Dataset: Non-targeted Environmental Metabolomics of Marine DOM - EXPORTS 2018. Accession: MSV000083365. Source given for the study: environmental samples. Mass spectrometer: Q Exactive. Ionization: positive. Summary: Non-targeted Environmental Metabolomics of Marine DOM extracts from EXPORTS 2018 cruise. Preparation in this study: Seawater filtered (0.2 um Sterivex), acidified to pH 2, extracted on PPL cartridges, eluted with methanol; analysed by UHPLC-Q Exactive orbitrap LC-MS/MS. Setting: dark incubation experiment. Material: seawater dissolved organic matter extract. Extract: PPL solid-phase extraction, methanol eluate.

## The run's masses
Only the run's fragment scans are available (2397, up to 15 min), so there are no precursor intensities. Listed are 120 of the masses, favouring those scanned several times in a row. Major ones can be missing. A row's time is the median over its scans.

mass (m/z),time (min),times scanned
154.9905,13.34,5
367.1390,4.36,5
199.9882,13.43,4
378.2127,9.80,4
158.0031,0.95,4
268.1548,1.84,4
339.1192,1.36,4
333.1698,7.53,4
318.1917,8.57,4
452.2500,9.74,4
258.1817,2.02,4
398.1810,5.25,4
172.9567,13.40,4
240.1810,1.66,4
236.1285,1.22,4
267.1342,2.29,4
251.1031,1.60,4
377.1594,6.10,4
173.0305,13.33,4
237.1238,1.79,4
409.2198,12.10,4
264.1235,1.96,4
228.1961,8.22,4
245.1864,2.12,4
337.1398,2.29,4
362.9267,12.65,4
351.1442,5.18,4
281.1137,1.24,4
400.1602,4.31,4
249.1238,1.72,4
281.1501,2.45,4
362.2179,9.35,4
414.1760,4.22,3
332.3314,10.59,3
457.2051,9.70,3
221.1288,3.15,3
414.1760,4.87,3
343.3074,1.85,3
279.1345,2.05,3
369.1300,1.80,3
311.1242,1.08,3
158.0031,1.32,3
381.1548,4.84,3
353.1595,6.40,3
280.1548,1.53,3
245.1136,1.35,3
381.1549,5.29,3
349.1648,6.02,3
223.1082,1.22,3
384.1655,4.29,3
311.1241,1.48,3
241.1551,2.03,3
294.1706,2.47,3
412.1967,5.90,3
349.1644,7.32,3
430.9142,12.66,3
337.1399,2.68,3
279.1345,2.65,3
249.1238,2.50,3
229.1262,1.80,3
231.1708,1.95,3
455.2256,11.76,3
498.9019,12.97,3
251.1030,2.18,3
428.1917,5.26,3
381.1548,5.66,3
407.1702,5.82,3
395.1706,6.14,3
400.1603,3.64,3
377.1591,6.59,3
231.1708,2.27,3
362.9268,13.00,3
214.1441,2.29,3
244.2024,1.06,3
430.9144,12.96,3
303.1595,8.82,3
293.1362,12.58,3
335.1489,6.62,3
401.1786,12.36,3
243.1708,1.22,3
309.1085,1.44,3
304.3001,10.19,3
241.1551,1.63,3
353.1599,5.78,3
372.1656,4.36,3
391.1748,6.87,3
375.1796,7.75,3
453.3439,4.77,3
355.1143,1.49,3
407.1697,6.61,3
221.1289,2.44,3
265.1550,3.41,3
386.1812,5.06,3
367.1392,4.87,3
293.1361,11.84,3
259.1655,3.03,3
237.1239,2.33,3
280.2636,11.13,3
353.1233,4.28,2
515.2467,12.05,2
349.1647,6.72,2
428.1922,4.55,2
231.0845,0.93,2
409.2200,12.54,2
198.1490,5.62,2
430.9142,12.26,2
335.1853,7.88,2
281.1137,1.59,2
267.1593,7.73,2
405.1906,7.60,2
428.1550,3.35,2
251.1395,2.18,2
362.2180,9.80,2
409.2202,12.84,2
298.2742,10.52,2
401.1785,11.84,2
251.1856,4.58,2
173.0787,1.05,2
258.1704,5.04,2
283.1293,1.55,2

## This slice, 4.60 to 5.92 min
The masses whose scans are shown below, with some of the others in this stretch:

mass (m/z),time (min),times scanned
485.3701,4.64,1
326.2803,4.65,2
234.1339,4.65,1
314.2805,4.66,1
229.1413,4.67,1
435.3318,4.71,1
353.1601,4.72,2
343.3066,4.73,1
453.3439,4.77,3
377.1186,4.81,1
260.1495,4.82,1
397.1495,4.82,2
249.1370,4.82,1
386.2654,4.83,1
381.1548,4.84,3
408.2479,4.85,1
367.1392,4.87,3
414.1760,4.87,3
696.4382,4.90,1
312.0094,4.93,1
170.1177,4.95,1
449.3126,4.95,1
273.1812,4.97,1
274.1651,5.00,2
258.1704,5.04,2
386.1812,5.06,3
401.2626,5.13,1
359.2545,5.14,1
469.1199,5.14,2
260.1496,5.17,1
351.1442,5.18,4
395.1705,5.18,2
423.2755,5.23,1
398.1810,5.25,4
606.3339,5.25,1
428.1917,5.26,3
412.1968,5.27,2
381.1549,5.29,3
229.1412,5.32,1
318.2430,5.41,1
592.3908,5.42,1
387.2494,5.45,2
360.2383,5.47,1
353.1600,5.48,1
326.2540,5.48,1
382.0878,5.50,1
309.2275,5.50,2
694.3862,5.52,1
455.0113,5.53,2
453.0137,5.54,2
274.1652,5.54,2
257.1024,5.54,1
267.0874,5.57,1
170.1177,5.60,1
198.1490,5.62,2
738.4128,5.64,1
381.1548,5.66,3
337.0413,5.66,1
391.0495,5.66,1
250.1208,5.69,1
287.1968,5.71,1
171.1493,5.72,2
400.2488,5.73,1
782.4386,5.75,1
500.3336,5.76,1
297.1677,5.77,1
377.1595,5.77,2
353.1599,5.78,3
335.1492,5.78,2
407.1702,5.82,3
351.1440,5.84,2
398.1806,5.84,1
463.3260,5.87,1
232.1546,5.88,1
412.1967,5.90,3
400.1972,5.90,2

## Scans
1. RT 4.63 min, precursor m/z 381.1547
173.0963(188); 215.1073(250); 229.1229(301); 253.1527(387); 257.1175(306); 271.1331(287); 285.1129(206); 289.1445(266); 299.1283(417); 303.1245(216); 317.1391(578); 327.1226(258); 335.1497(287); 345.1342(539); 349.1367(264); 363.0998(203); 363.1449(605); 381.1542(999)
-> Composition C19H25O8+; not identified further. Confidence 1.00.
Peaks: 173.0963 C12H13O+; 215.1073 C14H15O2+; 229.1229 C15H17O2+; 257.1175 C16H17O3+; 271.1331 C17H19O3+; 285.1129 C17H17O4+; 289.1445 C17H21O4+ loss of C2H4O4; 299.1283 C18H19O4+; 317.1391 C18H21O5+ loss of CH2O2 + H2O; 327.1226 C19H19O5+ loss of 3 H2O; 335.1497 C18H23O6+ loss of CH2O2; 345.1342 C19H21O6+ loss of 2 H2O; 363.1449 C19H23O7+ loss of H2O; 381.1542 C19H25O8+ (precursor)

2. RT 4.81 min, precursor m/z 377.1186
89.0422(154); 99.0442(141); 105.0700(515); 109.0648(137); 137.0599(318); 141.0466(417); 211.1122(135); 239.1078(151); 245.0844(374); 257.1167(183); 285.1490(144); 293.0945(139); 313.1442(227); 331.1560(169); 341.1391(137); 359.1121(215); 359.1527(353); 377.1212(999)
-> Likely calcium adduct ion: CaC17H25N2O3S+. Confidence 0.53.

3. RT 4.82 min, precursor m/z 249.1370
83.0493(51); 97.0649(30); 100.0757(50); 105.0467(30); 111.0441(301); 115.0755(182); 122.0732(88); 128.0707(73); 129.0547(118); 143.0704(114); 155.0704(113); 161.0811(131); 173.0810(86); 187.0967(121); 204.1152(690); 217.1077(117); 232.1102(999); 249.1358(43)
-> Ion formula probably C11H22ClN2O2+. Confidence 0.58.
Peaks: 83.0493 C5H7O+; 100.0757 C5H10NO+; 111.0441 C6H7O2+; 115.0755 C6H11O2+; 122.0732 C5H13ClN+; 128.0707 C6H10NO2+; 204.1152 C10H19ClNO+ loss of CH3NO; 232.1102 C11H19ClNO2+ loss of NH3; 249.1358 C11H22ClN2O2+ (precursor)
Possible structures for C11H21ClN2O2 [M+H]+ (probability): NC(=O)CCCCC(=O)NCCCCCCl (in silico), p=0.21; other, p=0.79

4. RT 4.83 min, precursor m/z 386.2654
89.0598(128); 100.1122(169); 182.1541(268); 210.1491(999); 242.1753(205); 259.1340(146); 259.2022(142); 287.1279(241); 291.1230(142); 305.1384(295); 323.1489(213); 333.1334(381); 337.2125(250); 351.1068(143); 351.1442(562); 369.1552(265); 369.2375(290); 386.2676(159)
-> C19H36N3O5+; most likely C19H35N3O5 as [M+H]+. No structure assigned.

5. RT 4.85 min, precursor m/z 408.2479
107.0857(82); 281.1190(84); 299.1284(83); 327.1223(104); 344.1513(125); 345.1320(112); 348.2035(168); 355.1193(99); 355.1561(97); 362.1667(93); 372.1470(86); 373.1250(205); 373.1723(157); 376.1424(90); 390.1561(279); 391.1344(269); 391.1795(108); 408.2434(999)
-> Elutes with scan 4, and together they fit one molecule, C19H35N3O5, as [M+H]+ there and [M+Na]+ here. Without that clue: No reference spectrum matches. No confident formula. Fragments with one fitting formula: 107.0857 C8H11+.

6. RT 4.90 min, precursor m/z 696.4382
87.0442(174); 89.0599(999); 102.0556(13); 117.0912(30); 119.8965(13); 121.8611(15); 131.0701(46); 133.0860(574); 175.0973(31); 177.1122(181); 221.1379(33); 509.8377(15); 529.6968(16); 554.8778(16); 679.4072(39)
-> Likely HO-PEG15-OH, OCCOCCOCCOCCOCCOCCOCCOCCOCCOCCOCCOCCOCCOCCOCCO (C30H62O16, [M+NH4]+). Confidence 0.89. Likely class: Organooxygen compounds.
Peaks: 87.0442 C4H7O2+; 89.0599 C4H9O2+ (piece *CCOCCO); 131.0701 C6H11O3+; 133.0860 C6H13O3+ (piece *CCOCCOCCO); 177.1122 C8H17O4+ (piece *CCOCCOCCOCCO)
Possible structures for C30H62O16 [M+NH4]+ (probability): HO-PEG15-OH, OCCOCCOCCOCCOCCOCCOCCOCCOCCOCCOCCOCCOCCOCCOCCO, p=0.89; other, p=0.11

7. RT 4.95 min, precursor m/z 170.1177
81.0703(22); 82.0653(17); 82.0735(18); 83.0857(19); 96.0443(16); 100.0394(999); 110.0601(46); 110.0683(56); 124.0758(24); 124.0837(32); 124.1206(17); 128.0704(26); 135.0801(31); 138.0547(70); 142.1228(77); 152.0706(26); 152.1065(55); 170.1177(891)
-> C9H16NO2+; most likely C9H15NO2 as [M+H]+. No structure assigned. Confidence 0.87.
Peaks: 100.0394 C4H6NO2+ loss of C5H10; 110.0601 C6H8NO+ loss of C3H8O; 142.1228 C8H16NO+ loss of CO; 152.1065 C9H14NO+ loss of H2O; 170.1177 C9H16NO2+ (precursor)

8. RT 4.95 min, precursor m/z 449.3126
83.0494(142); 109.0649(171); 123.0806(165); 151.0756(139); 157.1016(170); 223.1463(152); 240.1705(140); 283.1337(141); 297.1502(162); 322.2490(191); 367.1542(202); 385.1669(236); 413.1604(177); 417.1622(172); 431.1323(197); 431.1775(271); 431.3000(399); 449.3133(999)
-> Composition C24H41N4O4+; not identified further. This scan alone may not settle the call.

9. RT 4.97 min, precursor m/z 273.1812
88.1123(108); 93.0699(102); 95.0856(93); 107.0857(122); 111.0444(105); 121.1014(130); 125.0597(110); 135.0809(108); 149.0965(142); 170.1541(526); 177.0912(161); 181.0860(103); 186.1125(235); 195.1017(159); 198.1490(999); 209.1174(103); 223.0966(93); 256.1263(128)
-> C13H25N2O4+; most likely C13H24N2O4 as [M+H]+. No structure assigned. Confidence 0.90. Likely class: Carboxylic acids and derivatives. This scan alone may not settle the call.
Peaks: 88.1123 C5H14N+; 93.0699 C7H9+; 95.0856 C7H11+; 107.0857 C8H11+; 111.0444 C6H7O2+; 121.1014 C9H13+; 125.0597 C7H9O2+; 135.0809 C9H11O+; 149.0965 C10H13O+; 170.1541 C10H20NO+; 177.0912 C11H13O2+; 181.0860 C10H13O3+; 186.1125 C9H16NO3+ loss of C4H9NO; 195.1017 C11H15O3+; 198.1490 C11H20NO2+ loss of C2H5NO2; 209.1174 C12H17O3+

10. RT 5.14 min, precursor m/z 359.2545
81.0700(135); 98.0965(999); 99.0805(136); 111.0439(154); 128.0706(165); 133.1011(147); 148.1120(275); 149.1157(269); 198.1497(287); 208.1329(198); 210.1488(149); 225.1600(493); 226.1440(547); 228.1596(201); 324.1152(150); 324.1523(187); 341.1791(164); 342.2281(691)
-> C18H35N2O5+; most likely C18H34N2O5 as [M+H]+. No structure assigned. Confidence 0.83.
Peaks: 81.0700 C6H9+; 98.0965 C6H12N+; 99.0805 C6H11O+; 111.0439 C6H7O2+; 128.0706 C6H10NO2+; 133.1011 C10H13+; 148.1120 C10H14N+; 198.1497 C11H20NO2+; 210.1488 C12H20NO2+; 225.1600 C12H21N2O2+; 226.1440 C12H20NO3+; 228.1596 C12H22NO3+; 342.2281 C18H32NO5+ loss of NH3

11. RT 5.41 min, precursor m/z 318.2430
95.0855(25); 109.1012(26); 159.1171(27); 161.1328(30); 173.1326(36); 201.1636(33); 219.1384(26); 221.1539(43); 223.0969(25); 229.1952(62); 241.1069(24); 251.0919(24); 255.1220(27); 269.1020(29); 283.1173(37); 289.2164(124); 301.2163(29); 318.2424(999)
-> C20H32NO2+; most likely C20H31NO2 as [M+H]+. No structure assigned. Confidence 0.74.
Peaks: 95.0855 C7H11+; 109.1012 C8H13+; 159.1171 C12H15+; 161.1328 C12H17+; 173.1326 C13H17+; 201.1636 C15H21+; 219.1384 C14H19O2+ loss of C6H13N; 221.1539 C14H21O2+ loss of C6H11N; 229.1952 C17H25+ loss of C3H7NO2; 289.2164 C19H29O2+ loss of CH3N; 301.2163 C20H29O2+ loss of NH3; 318.2424 C20H32NO2+ (precursor)

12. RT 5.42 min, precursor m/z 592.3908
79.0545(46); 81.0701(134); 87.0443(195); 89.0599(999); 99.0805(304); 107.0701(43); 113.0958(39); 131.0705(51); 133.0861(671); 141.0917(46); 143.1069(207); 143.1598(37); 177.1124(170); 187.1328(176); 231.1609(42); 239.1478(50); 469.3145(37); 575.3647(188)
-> C26H58NO13+; most likely C26H54O13 as [M+NH4]+. No structure assigned. Confidence 0.97. Likely class: Organooxygen compounds.
Peaks: 79.0545 C6H7+; 81.0701 C6H9+; 87.0443 C4H7O2+; 89.0599 C4H9O2+; 99.0805 C6H11O+; 107.0701 C4H11O3+; 131.0705 C6H11O3+; 133.0861 C6H13O3+; 141.0917 C8H13O2+; 143.1069 C8H15O2+; 177.1124 C8H17O4+; 187.1328 C10H19O3+; 575.3647 C26H55O13+ loss of NH3

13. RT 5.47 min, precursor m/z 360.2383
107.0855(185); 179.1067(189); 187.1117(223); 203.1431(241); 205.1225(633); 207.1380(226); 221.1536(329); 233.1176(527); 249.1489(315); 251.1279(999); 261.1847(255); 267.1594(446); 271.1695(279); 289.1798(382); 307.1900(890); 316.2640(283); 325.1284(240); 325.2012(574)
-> C18H34NO6+; most likely C18H30O6 as [M+NH4]+. No structure assigned. Confidence 0.99.
Peaks: 107.0855 C8H11+; 179.1067 C11H15O2+; 187.1117 C13H15O+; 249.1489 C15H21O3+; 261.1847 C17H25O2+; 267.1594 C15H23O4+; 271.1695 C18H23O2+; 289.1798 C18H25O3+; 307.1900 C18H27O4+ loss of 2 H2O + NH3; 325.2012 C18H29O5+ loss of H2O + NH3

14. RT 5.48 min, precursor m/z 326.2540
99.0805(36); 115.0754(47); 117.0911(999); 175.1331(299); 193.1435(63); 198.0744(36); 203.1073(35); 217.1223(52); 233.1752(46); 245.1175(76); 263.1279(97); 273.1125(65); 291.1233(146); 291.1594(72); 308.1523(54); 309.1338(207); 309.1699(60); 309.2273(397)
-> C15H36NO6+; most likely C15H32O6 as [M+NH4]+. No structure assigned. Confidence 0.99. Likely class: Organooxygen compounds.
Peaks: 115.0754 C6H11O2+; 117.0911 C6H13O2+; 175.1331 C9H19O3+; 193.1435 C9H21O4+; 233.1752 C12H25O4+; 309.2273 C15H33O6+ loss of NH3

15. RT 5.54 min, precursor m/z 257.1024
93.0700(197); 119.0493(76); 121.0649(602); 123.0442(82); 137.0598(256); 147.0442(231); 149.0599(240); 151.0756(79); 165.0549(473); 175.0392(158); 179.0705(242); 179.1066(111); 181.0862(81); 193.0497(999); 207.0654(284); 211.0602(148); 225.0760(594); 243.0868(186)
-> C12H17O6+; most likely C12H16O6 as [M+H]+. No structure assigned. Confidence 0.99.
Peaks: 93.0700 C7H9+; 119.0493 C8H7O+; 121.0649 C8H9O+; 123.0442 C7H7O2+; 137.0598 C8H9O2+; 147.0442 C9H7O2+; 149.0599 C9H9O2+; 151.0756 C9H11O2+; 165.0549 C9H9O3+ loss of C3H8O3; 175.0392 C10H7O3+; 179.0705 C10H11O3+ loss of C2H6O3; 179.1066 C11H15O2+ loss of CH2O4; 181.0862 C10H13O3+ loss of C2H4O3; 193.0497 C10H9O4+; 207.0654 C11H11O4+; 211.0602 C10H11O5+ loss of C2H6O; 225.0760 C11H13O5+ loss of CH4O; 243.0868 C11H15O6+ loss of CH2

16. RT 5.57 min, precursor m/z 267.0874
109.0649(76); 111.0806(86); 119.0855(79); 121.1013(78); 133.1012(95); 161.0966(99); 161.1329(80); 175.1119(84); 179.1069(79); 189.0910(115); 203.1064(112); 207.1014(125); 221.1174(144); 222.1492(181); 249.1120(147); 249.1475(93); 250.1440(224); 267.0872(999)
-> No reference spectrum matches. No confident formula. Fragments with one fitting formula: 133.1012 C10H13+, 121.1013 C9H13+, 119.0855 C9H11+, 111.0806 C7H11O+, 109.0649 C7H9O+.

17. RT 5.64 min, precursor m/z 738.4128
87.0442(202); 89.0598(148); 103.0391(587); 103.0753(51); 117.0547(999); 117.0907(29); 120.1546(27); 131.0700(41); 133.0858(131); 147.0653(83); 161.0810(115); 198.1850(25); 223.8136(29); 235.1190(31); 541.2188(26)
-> [M+NH4]+ of C31H60O18; best candidate, uncertain: COC(=O)COCCOCCOCCOCCOCCOCCOCCOCCOCCOCCOCCOCCOCCOCC(=O)O. Confidence 0.54. Likely class: Carboxylic acids and derivatives.
Peaks: 87.0442 C4H7O2+; 89.0598 C4H9O2+; 103.0391 C4H7O3+; 103.0753 C5H11O2+; 117.0547 C5H9O3+; 131.0700 C6H11O3+; 133.0858 C6H13O3+; 147.0653 C6H11O4+; 161.0810 C7H13O4+
Possible structures for C31H60O18 [M+NH4]+ (probability): COC(=O)COCCOCCOCCOCCOCCOCCOCCOCCOCCOCCOCCOCCOCCOCC(=O)O, p=0.54; other, p=0.46

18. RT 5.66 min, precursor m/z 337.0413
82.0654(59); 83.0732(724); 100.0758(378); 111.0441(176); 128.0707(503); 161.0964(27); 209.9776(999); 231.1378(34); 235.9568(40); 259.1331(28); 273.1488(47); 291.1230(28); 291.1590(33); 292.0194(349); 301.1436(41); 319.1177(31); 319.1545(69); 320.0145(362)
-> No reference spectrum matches. Formula candidates: C15H14ClN2O3S+ 0.68; C8H15N2NaO9P+ 0.19. If right, neutral C15H13ClN2O3S, [M+H]+. Assuming C15H14ClN2O3S+: fragments: 320.0145 C15H11ClNO3S+, 292.0194 C14H11ClNO2S+, 209.9776 C9H5ClNOS+, 128.0707 C6H10NO2+, 111.0441 C6H7O2+, 100.0758 C5H10NO+, 82.0654 C5H8N+. Precursor loses NH3 to 320.0145, CH3NO to 292.0194.

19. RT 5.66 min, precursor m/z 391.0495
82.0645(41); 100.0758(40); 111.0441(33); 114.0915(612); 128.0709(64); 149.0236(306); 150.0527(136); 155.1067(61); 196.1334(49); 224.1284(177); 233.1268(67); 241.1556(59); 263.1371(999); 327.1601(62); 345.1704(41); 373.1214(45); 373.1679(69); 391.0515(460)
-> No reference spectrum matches. No confident formula. Fragments with one fitting formula: 155.1067 C9H15O2+, 128.0709 C6H10NO2+, 114.0915 C6H12NO+.

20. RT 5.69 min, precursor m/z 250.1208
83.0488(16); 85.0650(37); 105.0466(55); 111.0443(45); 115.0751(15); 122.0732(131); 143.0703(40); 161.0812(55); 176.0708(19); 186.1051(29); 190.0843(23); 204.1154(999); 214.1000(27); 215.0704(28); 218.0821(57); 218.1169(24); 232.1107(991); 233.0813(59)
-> C11H21ClNO3+; most likely C11H20ClNO3 as [M+H]+. No structure assigned. Confidence 0.96. Likely class: Fatty Acyls.
Peaks: 105.0466 C5H10Cl+; 111.0443 C6H7O2+; 122.0732 C5H13ClN+; 143.0703 C7H11O3+; 204.1154 C10H19ClNO+ loss of CH2O2; 232.1107 C11H19ClNO2+ loss of H2O
Possible structures for C11H20ClNO3 [M+H]+ (probability): O=C(O)CCCCC(=O)NCCCCCCl (in silico), p=0.21; other, p=0.79

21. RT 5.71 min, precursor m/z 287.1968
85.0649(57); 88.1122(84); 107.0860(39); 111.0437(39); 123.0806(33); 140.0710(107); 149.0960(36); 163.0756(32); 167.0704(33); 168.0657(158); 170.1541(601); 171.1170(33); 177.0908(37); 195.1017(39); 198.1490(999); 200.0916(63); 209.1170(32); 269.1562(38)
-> C14H27N2O4+; most likely C14H26N2O4 as [M+H]+. No structure assigned. Confidence 0.86. Likely class: Carboxylic acids and derivatives.
Peaks: 85.0649 C5H9O+; 88.1122 C5H14N+; 140.0710 C7H10NO2+; 170.1541 C10H20NO+; 198.1490 C11H20NO2+ loss of C3H7NO2; 200.0916 C9H14NO4+ loss of C5H13N

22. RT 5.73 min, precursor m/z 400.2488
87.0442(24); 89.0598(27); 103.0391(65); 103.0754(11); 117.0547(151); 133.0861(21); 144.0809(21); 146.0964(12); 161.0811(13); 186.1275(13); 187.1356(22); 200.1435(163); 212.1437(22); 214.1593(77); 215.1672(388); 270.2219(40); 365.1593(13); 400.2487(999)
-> Ion formula probably C24H34NO4+. Confidence 0.77.
Peaks: 87.0442 C4H7O2+; 103.0391 C4H7O3+; 117.0547 C5H9O3+; 144.0809 C10H10N+; 200.1435 C14H18N+; 212.1437 C15H18N+; 214.1593 C15H20N+; 215.1672 C15H21N+•; 270.2219 C19H28N+; 400.2487 C24H34NO4+ (precursor)

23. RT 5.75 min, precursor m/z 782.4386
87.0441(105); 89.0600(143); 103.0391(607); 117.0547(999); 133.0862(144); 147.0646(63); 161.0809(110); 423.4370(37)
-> [M+NH4]+ of C33H64O19; best candidate, uncertain: COC(=O)COCCOCCOCCOCCOCCOCCOCCOCCOCCOCCOCCOCCOCCOCCOCC(=O)O. Confidence 0.66. Likely class: Carboxylic acids and derivatives.
Peaks: 87.0441 C4H7O2+; 89.0600 C4H9O2+; 103.0391 C4H7O3+; 117.0547 C5H9O3+; 133.0862 C6H13O3+; 147.0646 C6H11O4+; 161.0809 C7H13O4+
Possible structures for C33H64O19 [M+NH4]+ (probability): COC(=O)COCCOCCOCCOCCOCCOCCOCCOCCOCCOCCOCCOCCOCCOCCOCC(=O)O, p=0.66; other, p=0.34

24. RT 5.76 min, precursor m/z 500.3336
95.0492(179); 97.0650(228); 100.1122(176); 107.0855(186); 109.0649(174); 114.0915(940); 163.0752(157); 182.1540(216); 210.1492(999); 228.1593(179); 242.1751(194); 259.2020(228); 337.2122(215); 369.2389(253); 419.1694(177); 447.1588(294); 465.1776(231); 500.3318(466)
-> C25H46N3O7+; most likely C25H45N3O7 as [M+H]+. No structure assigned. Confidence 0.92. Likely class: Fatty Acyls. This scan alone may not settle the call.
Peaks: 95.0492 C6H7O+; 97.0650 C6H9O+; 100.1122 C6H14N+; 107.0855 C8H11+; 109.0649 C7H9O+; 114.0915 C6H12NO+; 163.0752 C10H11O2+; 182.1540 C11H20NO+; 210.1492 C12H20NO2+; 228.1593 C12H22NO3+; 242.1751 C13H24NO3+; 259.2020 C13H27N2O3+; 337.2122 C18H29N2O4+; 369.2389 C19H33N2O5+; 500.3318 C25H46N3O7+ (precursor)

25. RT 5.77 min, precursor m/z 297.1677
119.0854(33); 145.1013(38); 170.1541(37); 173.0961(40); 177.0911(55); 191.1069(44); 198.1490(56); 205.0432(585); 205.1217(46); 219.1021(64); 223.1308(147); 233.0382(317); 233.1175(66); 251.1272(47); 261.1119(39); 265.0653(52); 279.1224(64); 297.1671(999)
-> C14H26NaO5+; most likely C14H26O5 as [M+Na]+. No structure assigned.

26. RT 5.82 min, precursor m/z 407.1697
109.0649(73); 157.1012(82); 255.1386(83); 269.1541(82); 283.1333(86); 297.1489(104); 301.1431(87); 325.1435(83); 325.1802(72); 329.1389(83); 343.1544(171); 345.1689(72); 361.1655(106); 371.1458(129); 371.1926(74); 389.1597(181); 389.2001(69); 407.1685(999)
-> C21H27O8+; most likely C21H26O8 as [M+H]+. No structure assigned. Confidence 0.83.
Peaks: 109.0649 C7H9O+; 157.1012 C12H13+; 255.1386 C17H19O2+; 269.1541 C18H21O2+; 283.1333 C18H19O3+; 297.1489 C19H21O3+; 301.1431 C18H21O4+; 325.1435 C20H21O4+; 329.1389 C19H21O5+ loss of C2H6O3; 343.1544 C20H23O5+ loss of CH2O2 + H2O; 361.1655 C20H25O6+ loss of CH2O2; 389.1597 C21H25O7+ loss of H2O; 407.1685 C21H27O8+ (precursor)

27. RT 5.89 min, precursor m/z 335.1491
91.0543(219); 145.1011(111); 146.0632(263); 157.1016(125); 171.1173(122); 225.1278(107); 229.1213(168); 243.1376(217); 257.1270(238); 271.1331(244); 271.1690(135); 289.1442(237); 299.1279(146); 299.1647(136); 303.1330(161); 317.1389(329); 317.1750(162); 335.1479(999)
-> C18H23O6+; most likely C18H22O6 as [M+H]+. No structure assigned. Confidence 0.73.
Peaks: 91.0543 C7H7+; 145.1011 C11H13+; 157.1016 C12H13+; 171.1173 C13H15+; 225.1278 C16H17O+; 243.1376 C16H19O2+ loss of C2H4O4; 271.1331 C17H19O3+ loss of CH2O2 + H2O; 289.1442 C17H21O4+ loss of CH2O2; 299.1279 C18H19O4+ loss of 2 H2O; 317.1389 C18H21O5+ loss of H2O; 335.1479 C18H23O6+ (precursor)

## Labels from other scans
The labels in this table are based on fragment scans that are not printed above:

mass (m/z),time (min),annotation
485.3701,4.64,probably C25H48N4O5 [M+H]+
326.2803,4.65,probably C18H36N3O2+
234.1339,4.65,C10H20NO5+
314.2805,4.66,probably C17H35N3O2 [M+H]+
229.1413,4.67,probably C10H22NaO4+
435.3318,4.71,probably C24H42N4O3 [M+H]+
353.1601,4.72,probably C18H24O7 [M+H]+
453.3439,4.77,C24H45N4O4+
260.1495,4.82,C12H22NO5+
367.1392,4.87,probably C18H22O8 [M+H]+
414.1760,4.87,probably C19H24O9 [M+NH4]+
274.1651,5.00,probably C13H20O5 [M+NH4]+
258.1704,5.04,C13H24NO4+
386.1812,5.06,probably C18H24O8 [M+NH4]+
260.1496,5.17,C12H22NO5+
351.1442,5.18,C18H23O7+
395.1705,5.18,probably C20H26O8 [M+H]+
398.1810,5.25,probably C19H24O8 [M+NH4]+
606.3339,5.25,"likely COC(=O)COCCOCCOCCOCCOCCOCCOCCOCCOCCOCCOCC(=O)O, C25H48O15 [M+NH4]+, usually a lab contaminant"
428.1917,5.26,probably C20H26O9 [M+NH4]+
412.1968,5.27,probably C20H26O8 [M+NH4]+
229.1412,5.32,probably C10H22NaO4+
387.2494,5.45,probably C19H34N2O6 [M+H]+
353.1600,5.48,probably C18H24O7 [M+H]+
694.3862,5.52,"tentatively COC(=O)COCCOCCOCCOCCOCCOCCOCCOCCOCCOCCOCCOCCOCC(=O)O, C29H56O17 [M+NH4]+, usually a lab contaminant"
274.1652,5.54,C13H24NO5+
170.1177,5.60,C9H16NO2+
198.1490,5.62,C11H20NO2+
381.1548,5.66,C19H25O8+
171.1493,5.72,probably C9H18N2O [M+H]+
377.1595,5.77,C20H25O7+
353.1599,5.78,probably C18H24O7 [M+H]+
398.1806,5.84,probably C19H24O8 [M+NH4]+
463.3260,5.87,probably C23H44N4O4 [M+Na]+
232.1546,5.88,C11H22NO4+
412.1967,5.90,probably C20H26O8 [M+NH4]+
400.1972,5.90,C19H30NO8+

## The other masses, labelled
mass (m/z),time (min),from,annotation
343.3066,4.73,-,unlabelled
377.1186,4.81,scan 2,probably a calcium adduct ion
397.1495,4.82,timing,probably [M+H]+ of the molecule that gives 414.1760 (C19H24O9)
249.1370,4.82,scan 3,tentatively C11H22ClN2O2+
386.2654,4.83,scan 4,probably C19H35N3O5 [M+H]+
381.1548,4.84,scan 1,C19H25O8+
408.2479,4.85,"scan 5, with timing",probably [M+Na]+ of the molecule that gives 386.2654 (C19H35N3O5)
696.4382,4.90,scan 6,"likely HO-PEG15-OH, C30H62O16 [M+NH4]+, usually a lab contaminant"
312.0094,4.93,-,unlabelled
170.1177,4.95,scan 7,probably C9H15NO2 [M+H]+
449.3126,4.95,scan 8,probably C24H41N4O4+
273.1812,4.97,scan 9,probably C13H24N2O4 [M+H]+
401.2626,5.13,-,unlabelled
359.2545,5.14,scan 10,probably C18H34N2O5 [M+H]+
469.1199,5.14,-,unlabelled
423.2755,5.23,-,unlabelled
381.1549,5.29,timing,probably [M+H]+ of the molecule that gives 398.1810 (C19H24O8)
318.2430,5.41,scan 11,probably C20H31NO2 [M+H]+
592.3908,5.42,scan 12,probably C26H54O13 [M+NH4]+
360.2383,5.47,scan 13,probably C18H30O6 [M+NH4]+
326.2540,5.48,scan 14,probably C15H32O6 [M+NH4]+
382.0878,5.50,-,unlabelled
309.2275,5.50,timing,probably [M+H]+ of the molecule that gives 326.2540 (C15H32O6)
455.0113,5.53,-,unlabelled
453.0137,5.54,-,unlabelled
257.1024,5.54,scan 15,probably C12H16O6 [M+H]+
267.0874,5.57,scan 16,unlabelled
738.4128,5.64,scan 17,"tentatively COC(=O)COCCOCCOCCOCCOCCOCCOCCOCCOCCOCCOCCOCCOCCOCC(=O)O, C31H60O18 [M+NH4]+, usually a lab contaminant"
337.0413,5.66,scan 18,unlabelled
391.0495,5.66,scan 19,unlabelled
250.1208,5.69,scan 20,probably C11H20ClNO3 [M+H]+
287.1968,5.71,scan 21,probably C14H26N2O4 [M+H]+
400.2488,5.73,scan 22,tentatively C24H34NO4+
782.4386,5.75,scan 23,"tentatively COC(=O)COCCOCCOCCOCCOCCOCCOCCOCCOCCOCCOCCOCCOCCOCCOCC(=O)O, C33H64O19 [M+NH4]+, usually a lab contaminant"
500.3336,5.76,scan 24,probably C25H45N3O7 [M+H]+
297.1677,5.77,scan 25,probably C14H26O5 [M+Na]+
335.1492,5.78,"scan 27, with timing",probably [M+H-H2O]+ of the molecule that gives 353.1599 (C18H24O7)
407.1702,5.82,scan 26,probably C21H26O8 [M+H]+
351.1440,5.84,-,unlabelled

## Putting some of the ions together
- At 4.83 min, 2 masses probably come from one molecule, C19H35N3O5: 386.2654 [M+H]+ and 408.2479 [M+Na]+.
- At 4.87 min, 2 masses probably come from one molecule, C19H24O9: 414.1760 [M+NH4]+ and 397.1495 [M+H]+.
- At 5.25 min, 2 masses probably come from one molecule, C19H24O8: 398.1810 [M+NH4]+ and 381.1549 [M+H]+.
- At 5.48 min, 2 masses probably come from one molecule, C15H32O6: 326.2540 [M+NH4]+ and 309.2275 [M+H]+.
- At 5.78 min, 2 masses probably come from one molecule, C18H24O7: 353.1599 [M+H]+ and 335.1492 [M+H-H2O]+.